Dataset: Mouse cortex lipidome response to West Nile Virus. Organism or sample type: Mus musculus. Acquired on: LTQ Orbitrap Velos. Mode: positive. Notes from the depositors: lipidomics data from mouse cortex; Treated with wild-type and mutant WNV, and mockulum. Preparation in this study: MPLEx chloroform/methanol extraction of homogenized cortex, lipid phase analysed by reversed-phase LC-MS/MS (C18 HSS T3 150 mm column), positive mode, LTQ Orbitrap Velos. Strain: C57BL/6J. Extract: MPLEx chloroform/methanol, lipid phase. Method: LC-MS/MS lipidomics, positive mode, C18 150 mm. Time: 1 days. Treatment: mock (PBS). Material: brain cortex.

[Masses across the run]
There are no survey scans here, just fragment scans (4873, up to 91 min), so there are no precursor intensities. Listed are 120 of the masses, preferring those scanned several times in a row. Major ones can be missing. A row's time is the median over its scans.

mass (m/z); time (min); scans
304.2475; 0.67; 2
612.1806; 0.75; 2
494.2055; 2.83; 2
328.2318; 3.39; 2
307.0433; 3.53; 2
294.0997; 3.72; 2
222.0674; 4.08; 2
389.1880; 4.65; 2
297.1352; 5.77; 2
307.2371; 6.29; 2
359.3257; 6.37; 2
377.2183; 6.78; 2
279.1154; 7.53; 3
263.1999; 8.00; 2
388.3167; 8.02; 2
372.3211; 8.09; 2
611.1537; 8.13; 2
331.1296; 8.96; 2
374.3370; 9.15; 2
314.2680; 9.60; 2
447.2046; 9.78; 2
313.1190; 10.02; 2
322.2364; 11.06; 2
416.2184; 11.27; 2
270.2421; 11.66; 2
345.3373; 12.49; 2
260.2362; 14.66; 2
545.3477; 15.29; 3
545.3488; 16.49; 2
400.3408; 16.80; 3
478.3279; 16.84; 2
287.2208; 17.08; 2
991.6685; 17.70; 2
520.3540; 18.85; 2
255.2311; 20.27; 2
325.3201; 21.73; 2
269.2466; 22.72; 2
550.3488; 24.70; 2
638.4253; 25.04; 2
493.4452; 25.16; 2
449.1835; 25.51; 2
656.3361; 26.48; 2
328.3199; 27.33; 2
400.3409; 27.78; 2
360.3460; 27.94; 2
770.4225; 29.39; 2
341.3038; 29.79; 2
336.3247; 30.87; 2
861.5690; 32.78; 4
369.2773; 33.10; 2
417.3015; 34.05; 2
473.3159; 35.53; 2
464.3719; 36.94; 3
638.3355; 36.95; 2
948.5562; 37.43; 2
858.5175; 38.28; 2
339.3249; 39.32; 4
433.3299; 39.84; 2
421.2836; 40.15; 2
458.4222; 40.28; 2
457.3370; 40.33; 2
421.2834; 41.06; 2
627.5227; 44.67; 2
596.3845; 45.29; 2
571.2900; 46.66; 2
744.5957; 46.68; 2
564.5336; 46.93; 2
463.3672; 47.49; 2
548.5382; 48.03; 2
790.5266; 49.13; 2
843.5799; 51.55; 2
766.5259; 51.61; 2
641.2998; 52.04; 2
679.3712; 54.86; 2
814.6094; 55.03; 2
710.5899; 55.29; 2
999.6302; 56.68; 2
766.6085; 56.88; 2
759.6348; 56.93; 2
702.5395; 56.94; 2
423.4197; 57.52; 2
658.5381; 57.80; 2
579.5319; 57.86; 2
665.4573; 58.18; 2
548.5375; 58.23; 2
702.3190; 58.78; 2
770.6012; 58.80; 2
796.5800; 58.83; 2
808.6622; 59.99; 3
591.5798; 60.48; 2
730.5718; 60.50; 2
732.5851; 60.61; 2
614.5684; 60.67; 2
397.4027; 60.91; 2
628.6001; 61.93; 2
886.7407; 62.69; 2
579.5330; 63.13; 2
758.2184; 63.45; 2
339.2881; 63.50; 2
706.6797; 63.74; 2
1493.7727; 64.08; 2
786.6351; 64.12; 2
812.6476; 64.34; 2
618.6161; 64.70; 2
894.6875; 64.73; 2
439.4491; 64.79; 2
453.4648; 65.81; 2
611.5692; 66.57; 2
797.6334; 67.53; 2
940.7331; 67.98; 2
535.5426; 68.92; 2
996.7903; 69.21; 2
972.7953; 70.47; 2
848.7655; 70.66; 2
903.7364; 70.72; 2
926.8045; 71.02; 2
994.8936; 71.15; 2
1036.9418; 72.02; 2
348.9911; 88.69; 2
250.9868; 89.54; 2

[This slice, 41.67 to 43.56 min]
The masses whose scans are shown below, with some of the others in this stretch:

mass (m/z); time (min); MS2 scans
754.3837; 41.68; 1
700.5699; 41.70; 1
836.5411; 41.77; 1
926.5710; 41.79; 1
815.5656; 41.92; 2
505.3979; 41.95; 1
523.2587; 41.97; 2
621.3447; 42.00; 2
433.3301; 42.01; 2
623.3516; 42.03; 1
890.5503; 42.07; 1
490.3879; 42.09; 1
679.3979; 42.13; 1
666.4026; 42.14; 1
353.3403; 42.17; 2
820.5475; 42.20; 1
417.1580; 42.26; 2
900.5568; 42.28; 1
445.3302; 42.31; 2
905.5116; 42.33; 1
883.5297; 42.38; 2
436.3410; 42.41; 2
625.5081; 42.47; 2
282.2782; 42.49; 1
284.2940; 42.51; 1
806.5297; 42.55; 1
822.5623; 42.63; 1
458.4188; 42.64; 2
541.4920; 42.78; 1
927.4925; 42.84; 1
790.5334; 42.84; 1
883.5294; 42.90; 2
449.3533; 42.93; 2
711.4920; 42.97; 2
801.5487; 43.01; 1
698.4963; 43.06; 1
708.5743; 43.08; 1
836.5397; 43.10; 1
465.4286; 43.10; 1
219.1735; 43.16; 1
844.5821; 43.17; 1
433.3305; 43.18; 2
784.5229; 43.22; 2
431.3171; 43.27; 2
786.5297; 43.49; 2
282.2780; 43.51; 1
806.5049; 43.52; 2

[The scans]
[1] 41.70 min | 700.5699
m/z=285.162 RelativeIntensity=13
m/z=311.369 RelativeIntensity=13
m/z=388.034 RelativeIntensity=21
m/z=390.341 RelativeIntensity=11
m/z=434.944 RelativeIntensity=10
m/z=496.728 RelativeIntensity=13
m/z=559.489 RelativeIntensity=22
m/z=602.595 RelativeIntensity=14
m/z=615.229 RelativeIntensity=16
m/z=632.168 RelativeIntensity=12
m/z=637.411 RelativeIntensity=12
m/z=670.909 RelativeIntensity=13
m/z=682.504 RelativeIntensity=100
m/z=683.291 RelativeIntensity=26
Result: Composition C40H78NO8+; not identified further. A better scan would help confirm this. Some main peaks are unassigned, so the spectrum may be mixed.

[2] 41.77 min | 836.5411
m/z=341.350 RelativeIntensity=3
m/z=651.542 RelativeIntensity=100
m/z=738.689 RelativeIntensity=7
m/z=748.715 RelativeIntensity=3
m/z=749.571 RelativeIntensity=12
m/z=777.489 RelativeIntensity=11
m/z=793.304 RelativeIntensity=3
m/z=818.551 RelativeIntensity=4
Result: Tentative composition C46H79NO10P+.

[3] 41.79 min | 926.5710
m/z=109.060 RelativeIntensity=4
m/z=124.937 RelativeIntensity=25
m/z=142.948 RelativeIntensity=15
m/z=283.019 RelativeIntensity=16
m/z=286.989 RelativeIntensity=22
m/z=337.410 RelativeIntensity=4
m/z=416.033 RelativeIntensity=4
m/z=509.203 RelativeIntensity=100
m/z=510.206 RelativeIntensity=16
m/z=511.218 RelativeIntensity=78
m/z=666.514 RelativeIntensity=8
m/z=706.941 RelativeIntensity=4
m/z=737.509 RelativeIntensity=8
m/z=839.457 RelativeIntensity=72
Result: Tentative composition C49H85NO13P+. This ion alone may not settle the call.

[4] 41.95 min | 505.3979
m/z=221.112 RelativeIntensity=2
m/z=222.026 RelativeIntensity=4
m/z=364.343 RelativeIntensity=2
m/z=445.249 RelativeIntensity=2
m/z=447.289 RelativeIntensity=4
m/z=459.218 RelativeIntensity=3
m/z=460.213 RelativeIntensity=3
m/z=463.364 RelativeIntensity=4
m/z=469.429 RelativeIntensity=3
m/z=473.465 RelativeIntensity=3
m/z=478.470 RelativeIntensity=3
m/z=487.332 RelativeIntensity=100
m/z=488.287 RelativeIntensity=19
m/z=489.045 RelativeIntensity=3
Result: Tentative composition C30H53N2O4+. A better scan would help confirm this. Some main peaks are unassigned, so the spectrum may be mixed.

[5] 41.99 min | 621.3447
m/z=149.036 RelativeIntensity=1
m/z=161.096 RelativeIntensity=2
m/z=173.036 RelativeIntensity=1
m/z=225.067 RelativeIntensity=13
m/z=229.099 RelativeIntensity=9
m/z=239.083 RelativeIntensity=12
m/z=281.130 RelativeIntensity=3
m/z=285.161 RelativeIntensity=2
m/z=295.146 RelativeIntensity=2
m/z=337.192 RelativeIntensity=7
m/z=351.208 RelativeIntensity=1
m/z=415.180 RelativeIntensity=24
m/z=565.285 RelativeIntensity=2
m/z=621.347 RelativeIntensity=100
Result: Formula candidates: C34H55O6P2+, score 0.52. The first would be C34H54O6P2 as [M+H]+. If C34H55O6P2+: fragments: 565.285 C30H47O6P2+, 415.180 C20H33O5P2+, 351.208 C20H32O3P+, 337.192 C19H30O3P+, 295.146 C16H24O3P+, 285.161 C15H26O3P+, 281.130 C15H22O3P+, 239.083 C12H16O3P+, 229.099 C11H18O3P+, 225.067 C11H14O3P+, 173.036 C7H10O3P+, 161.096 C11H13O+, 149.036 C5H10O3P+. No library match.

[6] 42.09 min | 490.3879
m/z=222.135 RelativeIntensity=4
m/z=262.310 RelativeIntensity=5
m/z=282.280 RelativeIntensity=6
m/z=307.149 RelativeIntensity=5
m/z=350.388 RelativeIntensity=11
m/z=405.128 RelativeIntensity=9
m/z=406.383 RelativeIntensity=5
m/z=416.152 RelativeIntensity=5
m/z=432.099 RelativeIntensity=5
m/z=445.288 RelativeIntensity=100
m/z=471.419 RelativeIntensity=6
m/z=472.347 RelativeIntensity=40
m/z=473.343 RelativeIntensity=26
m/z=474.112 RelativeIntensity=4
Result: Tentative composition C30H52NO4+. Some main peaks are unassigned, so the spectrum may be mixed.

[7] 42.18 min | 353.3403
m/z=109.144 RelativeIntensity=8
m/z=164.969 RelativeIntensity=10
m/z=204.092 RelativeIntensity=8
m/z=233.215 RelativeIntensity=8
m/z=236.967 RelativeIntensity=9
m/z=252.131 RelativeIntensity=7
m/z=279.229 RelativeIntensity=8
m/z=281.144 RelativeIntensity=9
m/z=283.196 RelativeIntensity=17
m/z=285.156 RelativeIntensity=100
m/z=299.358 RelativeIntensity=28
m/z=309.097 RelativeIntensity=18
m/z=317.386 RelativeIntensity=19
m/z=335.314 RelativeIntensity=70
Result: Composition C23H45O2+; not identified further. A better scan would help confirm this. Some main peaks are unassigned, so the spectrum may be mixed.

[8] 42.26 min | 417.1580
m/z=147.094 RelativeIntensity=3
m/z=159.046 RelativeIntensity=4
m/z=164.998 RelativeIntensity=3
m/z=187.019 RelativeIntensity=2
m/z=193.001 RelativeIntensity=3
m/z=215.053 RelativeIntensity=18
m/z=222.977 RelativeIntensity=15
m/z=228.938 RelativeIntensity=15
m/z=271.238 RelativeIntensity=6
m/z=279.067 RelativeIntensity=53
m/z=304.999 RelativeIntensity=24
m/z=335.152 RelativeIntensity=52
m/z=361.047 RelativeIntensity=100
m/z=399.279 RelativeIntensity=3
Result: Tentative composition C19H31O6P2+. A better scan would help confirm this. Some main peaks are unassigned, so the spectrum may be mixed.

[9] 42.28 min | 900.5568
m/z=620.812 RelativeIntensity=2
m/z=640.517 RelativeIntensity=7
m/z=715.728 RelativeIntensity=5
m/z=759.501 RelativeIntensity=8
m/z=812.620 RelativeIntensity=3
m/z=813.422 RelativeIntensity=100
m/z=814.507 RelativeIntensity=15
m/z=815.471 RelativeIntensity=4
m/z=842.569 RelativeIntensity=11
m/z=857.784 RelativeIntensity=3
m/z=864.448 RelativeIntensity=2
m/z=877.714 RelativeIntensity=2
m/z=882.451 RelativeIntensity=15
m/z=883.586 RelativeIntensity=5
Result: Composition C47H83NO13P+; not identified further. This ion alone may not settle the call. Some main peaks are unassigned, so the spectrum may be mixed.

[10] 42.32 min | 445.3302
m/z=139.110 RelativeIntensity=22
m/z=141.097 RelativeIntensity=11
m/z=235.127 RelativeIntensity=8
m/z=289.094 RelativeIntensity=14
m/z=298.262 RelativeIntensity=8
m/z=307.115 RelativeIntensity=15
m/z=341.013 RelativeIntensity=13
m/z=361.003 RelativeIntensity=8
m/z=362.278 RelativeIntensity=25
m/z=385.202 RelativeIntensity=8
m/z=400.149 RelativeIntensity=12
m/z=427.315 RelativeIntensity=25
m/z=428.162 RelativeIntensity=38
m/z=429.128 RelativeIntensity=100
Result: Tentative composition C28H45O4+. Some main peaks are unassigned, so the spectrum may be mixed.

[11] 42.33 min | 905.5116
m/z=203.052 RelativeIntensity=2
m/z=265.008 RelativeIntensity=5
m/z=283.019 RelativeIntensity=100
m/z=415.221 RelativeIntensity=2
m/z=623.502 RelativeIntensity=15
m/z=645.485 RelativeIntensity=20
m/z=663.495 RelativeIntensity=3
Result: [M+Na]+ of PI 38:6, C47H79O13P. (p = 0.98).
Fragment ions:
  265.008 C6H11NaO8P+
  283.019 C6H13NaO9P+

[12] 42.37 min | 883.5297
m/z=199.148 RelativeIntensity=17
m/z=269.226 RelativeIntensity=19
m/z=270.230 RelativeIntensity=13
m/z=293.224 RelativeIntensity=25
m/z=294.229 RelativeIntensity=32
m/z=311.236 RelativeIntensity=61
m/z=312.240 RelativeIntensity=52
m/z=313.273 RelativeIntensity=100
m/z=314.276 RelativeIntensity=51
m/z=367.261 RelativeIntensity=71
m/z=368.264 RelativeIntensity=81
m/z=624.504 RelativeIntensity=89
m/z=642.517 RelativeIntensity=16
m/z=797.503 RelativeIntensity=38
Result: Elutes with scan 11, and the two masses fit one molecule, C47H79O13P, as [M+Na]+ there and [M+H]+ here. [M+H]+ of PI 38:6, C47H79O13P. (p = 0.91).
Fragment ions:
  199.148 C15H19+
  269.226 C20H29+
  293.224 C15H34O3P+
  311.236 C22H31O+
  313.273 C19H37O3+
  367.261 C18H40O5P+

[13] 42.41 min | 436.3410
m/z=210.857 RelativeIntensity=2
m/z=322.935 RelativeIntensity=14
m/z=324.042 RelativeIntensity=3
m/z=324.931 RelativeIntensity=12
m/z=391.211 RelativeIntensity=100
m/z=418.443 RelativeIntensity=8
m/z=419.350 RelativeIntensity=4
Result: Tentative composition C26H46NO4+. A better scan would help confirm this. Some main peaks are unassigned, so the spectrum may be mixed.

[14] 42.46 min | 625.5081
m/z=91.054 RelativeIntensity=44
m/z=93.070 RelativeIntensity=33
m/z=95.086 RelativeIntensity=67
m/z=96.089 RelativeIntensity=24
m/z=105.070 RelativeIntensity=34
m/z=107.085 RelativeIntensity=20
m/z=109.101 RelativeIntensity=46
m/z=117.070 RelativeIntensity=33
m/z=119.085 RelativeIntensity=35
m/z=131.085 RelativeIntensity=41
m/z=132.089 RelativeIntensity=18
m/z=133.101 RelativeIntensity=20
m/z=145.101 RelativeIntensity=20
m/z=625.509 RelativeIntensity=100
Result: Small ions: 145.101 C11H13+, 133.101 C10H13+, 131.085 C10H11+, 119.085 C9H11+, 117.070 C9H9+, 109.101 C8H13+, 107.085 C8H11+, 105.070 C8H9+, 95.086 C7H11+, 93.070 C7H9+, 91.054 C7H7+. Often a marker: 91.054 (benzyl or tropylium); isomers are possible. No formula scored well. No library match.

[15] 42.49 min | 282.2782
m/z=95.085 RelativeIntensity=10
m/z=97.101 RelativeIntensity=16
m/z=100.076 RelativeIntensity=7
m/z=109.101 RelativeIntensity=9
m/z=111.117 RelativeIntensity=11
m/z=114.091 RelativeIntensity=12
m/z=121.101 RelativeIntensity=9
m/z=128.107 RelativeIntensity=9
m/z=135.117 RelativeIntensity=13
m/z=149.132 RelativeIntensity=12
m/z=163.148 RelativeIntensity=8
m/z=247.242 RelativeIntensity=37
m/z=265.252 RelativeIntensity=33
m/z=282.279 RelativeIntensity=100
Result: Tentatively the lipid FA 18:1 amide (C18H35NO, [M+H]+). (p = 0.50).
Fragment ions:
  95.085 C7H11+ (C11H25NO lost)
  97.101 C7H13+ (C11H23NO lost)
  100.076 C5H10NO+ (C13H26 lost)
  109.101 C8H13+ (C10H23NO lost)
  111.117 C8H15+ (C10H21NO lost)
  114.091 C6H12NO+ (C12H24 lost)
  121.101 C9H13+
  128.107 C7H14NO+ (C11H22 lost)
  135.117 C10H15+
  149.132 C11H17+
  247.242 C18H31+ (H2O + NH3 lost)
  265.252 C18H33O+ (NH3 lost)
  282.279 precursor

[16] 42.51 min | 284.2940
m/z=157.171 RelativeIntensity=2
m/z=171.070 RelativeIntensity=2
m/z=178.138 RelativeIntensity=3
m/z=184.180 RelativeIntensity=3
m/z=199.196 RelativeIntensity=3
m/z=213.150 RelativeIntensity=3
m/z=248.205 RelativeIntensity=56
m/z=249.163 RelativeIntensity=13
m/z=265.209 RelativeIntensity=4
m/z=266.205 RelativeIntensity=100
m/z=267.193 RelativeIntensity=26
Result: Tentative composition C18H38NO+. Some main peaks are unassigned, so the spectrum may be mixed.

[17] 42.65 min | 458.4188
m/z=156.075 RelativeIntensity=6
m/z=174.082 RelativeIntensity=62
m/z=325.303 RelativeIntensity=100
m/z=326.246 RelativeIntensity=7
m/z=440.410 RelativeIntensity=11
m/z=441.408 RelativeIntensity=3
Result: Tentative composition C27H56NO4+. A better scan would help confirm this. Some main peaks are unassigned, so the spectrum may be mixed.

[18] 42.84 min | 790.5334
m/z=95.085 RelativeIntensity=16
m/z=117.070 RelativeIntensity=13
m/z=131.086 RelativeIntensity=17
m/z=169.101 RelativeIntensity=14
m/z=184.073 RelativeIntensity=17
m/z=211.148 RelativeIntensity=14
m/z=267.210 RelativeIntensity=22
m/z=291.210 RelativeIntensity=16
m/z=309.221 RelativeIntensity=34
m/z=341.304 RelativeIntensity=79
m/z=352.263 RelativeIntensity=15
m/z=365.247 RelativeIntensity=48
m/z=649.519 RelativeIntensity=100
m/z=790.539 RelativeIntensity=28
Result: Tentative composition C45H77NO8P+. (p = 0.86).
Fragment ions:
  95.085 C7H11+
  117.070 C9H9+
  131.086 C10H11+
  169.101 C13H13+
  184.073 C5H15NO4P+
  211.148 C16H19+
  267.210 C20H27+
  291.210 C22H27+
  309.221 C22H29O+
  341.304 C21H41O3+
  352.263 C24H34NO+
  365.247 C25H33O2+
  649.519 C43H69O4+ (C2H8NO4P lost)
  790.539 precursor

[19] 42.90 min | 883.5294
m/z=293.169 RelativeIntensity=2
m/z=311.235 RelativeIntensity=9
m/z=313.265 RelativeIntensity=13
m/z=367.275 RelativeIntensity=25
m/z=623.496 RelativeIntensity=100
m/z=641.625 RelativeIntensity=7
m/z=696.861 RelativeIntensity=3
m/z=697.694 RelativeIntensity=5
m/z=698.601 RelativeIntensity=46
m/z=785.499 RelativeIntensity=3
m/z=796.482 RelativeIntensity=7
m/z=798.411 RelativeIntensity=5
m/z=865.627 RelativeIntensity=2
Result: Probably PI 38:6, C47H79O13P, as [M+H]+. (p = 0.71).
Fragment ions:
  311.235 C15H36O4P+

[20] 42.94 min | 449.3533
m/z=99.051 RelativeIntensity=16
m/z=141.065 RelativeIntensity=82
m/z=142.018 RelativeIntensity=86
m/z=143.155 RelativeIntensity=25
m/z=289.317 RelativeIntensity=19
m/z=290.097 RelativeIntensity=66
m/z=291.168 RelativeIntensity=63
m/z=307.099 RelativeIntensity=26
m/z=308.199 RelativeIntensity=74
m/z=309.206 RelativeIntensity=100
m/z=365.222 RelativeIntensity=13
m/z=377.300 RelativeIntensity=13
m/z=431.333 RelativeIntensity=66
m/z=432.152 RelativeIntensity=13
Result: Small ions: 141.065 C6H9N2O2+. No formula scored well. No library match.

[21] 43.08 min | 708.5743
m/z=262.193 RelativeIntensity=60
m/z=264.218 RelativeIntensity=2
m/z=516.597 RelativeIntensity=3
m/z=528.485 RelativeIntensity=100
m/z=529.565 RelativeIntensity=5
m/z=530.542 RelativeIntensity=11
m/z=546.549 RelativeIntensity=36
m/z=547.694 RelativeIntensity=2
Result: Tentative composition C42H78NO7+. A better scan would help confirm this.

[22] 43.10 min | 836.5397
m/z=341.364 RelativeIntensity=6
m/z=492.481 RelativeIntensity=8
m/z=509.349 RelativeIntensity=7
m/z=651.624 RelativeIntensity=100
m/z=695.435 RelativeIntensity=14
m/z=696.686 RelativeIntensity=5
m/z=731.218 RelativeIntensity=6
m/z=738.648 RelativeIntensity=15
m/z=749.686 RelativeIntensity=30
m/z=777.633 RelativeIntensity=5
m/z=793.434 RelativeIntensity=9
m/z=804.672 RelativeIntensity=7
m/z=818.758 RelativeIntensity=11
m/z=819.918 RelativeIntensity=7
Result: Tentative composition C46H79NO10P+. A better scan would help confirm this. Some main peaks are unassigned, so the spectrum may be mixed.

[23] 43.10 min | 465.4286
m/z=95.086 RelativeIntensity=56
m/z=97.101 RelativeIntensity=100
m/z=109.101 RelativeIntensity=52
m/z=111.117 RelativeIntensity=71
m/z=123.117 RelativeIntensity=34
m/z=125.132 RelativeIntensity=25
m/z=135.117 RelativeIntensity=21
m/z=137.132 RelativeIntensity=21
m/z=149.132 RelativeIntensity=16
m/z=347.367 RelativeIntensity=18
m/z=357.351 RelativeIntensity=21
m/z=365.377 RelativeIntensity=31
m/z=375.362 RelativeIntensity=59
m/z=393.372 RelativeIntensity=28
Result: Tentative composition C30H57O3+. (p = 0.58).
Fragment ions:
  95.086 C7H11+
  97.101 C7H13+
  109.101 C8H13+
  111.117 C8H15+
  123.117 C9H15+
  125.132 C9H17+
  135.117 C10H15+
  137.132 C10H17+
  149.132 C11H17+
  347.367 C25H47+ (C5H10O3 lost)
  365.377 C25H49O+ (C5H8O2 lost)
  375.362 C26H47O+ (C4H10O2 lost)
  393.372 C26H49O2+ (C4H8O lost)

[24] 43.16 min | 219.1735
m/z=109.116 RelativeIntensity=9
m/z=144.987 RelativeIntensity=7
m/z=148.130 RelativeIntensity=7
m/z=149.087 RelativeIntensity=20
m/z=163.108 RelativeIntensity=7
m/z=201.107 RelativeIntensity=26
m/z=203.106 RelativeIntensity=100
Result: Tentative composition C15H23O+. Some main peaks are unassigned, so the spectrum may be mixed.

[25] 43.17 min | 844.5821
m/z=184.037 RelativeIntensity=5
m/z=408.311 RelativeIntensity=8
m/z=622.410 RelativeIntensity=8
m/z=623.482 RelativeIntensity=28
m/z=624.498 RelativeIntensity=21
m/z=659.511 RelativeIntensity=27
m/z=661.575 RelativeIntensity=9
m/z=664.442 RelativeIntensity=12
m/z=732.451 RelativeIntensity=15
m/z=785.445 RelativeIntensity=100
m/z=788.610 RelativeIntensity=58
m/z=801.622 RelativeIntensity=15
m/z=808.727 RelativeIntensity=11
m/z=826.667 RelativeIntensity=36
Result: Tentative composition C49H83NO8P+. Some main peaks are unassigned, so the spectrum may be mixed.

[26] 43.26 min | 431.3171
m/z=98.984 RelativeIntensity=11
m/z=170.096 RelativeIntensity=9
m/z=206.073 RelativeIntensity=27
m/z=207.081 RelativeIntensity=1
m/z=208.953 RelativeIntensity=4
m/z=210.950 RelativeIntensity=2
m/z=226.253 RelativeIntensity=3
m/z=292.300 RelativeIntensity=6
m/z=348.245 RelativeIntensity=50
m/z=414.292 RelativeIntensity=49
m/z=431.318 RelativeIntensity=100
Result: Mass differences fit NH3 to 414.292. Small ions: 170.096 C12H12N+. Formula candidates: C27H44ClN2+, score 0.46. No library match.

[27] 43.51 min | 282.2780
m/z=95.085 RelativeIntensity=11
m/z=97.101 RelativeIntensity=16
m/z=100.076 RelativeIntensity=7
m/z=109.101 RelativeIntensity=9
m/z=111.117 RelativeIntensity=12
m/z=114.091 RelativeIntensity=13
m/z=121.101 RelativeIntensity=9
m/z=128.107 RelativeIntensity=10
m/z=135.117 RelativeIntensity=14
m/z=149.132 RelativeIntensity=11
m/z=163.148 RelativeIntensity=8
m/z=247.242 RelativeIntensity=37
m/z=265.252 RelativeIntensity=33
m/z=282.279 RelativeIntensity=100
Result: Tentatively the lipid FA 18:1 amide (C18H35NO, [M+H]+). (p = 0.53).
Fragment ions:
  95.085 C7H11+ (C11H25NO lost)
  97.101 C7H13+ (C11H23NO lost)
  100.076 C5H10NO+ (C13H26 lost)
  109.101 C8H13+ (C10H23NO lost)
  111.117 C8H15+ (C10H21NO lost)
  114.091 C6H12NO+ (C12H24 lost)
  121.101 C9H13+
  128.107 C7H14NO+ (C11H22 lost)
  135.117 C10H15+
  149.132 C11H17+
  247.242 C18H31+ (H2O + NH3 lost)
  265.252 C18H33O+ (NH3 lost)
  282.279 precursor

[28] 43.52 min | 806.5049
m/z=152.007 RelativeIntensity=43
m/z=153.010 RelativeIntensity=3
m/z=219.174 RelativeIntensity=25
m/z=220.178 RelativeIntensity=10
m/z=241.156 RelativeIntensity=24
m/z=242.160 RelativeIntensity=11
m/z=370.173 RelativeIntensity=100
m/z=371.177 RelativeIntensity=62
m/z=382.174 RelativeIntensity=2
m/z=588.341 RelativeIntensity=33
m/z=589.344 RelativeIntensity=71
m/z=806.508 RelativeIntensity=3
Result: Ion C48H69N3NaO6+, likely [M+Na]+ of C48H69N3O6; structure open. (p = 0.76). Likely class: Benzene and substituted derivatives.
Fragment ions:
  152.007 C3H3N3NaO3+
  219.174 C15H23O+
  241.156 C15H22NaO+
  370.173 C18H25N3NaO4+
  806.508 precursor

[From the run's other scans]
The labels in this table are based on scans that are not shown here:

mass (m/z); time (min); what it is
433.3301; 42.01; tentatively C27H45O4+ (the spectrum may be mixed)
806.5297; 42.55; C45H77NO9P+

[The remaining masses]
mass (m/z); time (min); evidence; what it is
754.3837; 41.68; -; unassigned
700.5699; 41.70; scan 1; probably C40H78NO8+ (the spectrum may be mixed)
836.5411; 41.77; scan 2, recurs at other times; tentatively C46H79NO10P+ (perhaps background, or a peak's tail)
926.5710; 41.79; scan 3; tentatively C49H85NO13P+
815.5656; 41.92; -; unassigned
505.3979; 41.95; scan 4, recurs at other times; tentatively C30H53N2O4+ (the spectrum may be mixed) (perhaps background, or a peak's tail)
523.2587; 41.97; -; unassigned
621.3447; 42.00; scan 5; unassigned
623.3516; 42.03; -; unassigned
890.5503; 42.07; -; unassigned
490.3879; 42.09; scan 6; tentatively C30H52NO4+ (the spectrum may be mixed)
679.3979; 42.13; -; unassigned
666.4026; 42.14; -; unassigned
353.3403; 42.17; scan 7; probably C23H45O2+ (the spectrum may be mixed)
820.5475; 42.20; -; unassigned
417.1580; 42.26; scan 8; tentatively C19H31O6P2+ (the spectrum may be mixed)
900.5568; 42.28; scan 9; probably C47H83NO13P+ (the spectrum may be mixed)
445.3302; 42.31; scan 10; tentatively C28H45O4+ (the spectrum may be mixed)
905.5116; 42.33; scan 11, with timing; probably [M+Na]+ of the molecule that gives 883.5297 (PI 38:6)
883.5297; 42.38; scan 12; PI 38:6, C47H79O13P [M+H]+
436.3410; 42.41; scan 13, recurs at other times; tentatively C26H46NO4+ (the spectrum may be mixed) (perhaps background, or a peak's tail)
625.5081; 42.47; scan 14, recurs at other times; unassigned (perhaps background, or a peak's tail)
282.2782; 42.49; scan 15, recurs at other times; tentatively FA 18:1 amide, C18H35NO [M+H]+, usually a lab contaminant (perhaps background, or a peak's tail)
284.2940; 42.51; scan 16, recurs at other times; tentatively C18H38NO+ (the spectrum may be mixed) (perhaps background, or a peak's tail)
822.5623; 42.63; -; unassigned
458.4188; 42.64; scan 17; tentatively C27H56NO4+ (the spectrum may be mixed)
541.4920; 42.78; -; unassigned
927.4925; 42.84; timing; probably [M+2Na-H]+ of the molecule that gives 883.5294 (likely PI 38:6)
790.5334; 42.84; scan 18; tentatively C45H77NO8P+
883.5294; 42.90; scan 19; likely PI 38:6, C47H79O13P [M+H]+
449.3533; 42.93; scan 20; unassigned
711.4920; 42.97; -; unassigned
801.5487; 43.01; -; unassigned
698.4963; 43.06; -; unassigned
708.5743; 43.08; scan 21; tentatively C42H78NO7+
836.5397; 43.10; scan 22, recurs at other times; tentatively C46H79NO10P+ (the spectrum may be mixed) (perhaps background, or a peak's tail)
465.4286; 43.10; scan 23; tentatively C30H57O3+
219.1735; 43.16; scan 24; tentatively C15H23O+ (the spectrum may be mixed)
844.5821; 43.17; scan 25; tentatively C49H83NO8P+ (the spectrum may be mixed)
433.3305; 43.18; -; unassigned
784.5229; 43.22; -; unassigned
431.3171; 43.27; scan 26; unassigned
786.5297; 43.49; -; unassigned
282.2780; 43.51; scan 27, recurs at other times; tentatively FA 18:1 amide, C18H35NO [M+H]+, usually a lab contaminant (perhaps background, or a peak's tail)
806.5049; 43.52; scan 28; probably C48H69N3O6 [M+Na]+

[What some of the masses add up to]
- At 42.38 min, 2 masses probably come from one molecule, PI 38:6 (C47H79O13P): 883.5297 [M+H]+ and 905.5116 [M+Na]+.
- At 42.90 min, 2 masses probably come from one molecule, likely PI 38:6 (C47H79O13P): 883.5294 [M+H]+ and 927.4925 [M+2Na-H]+.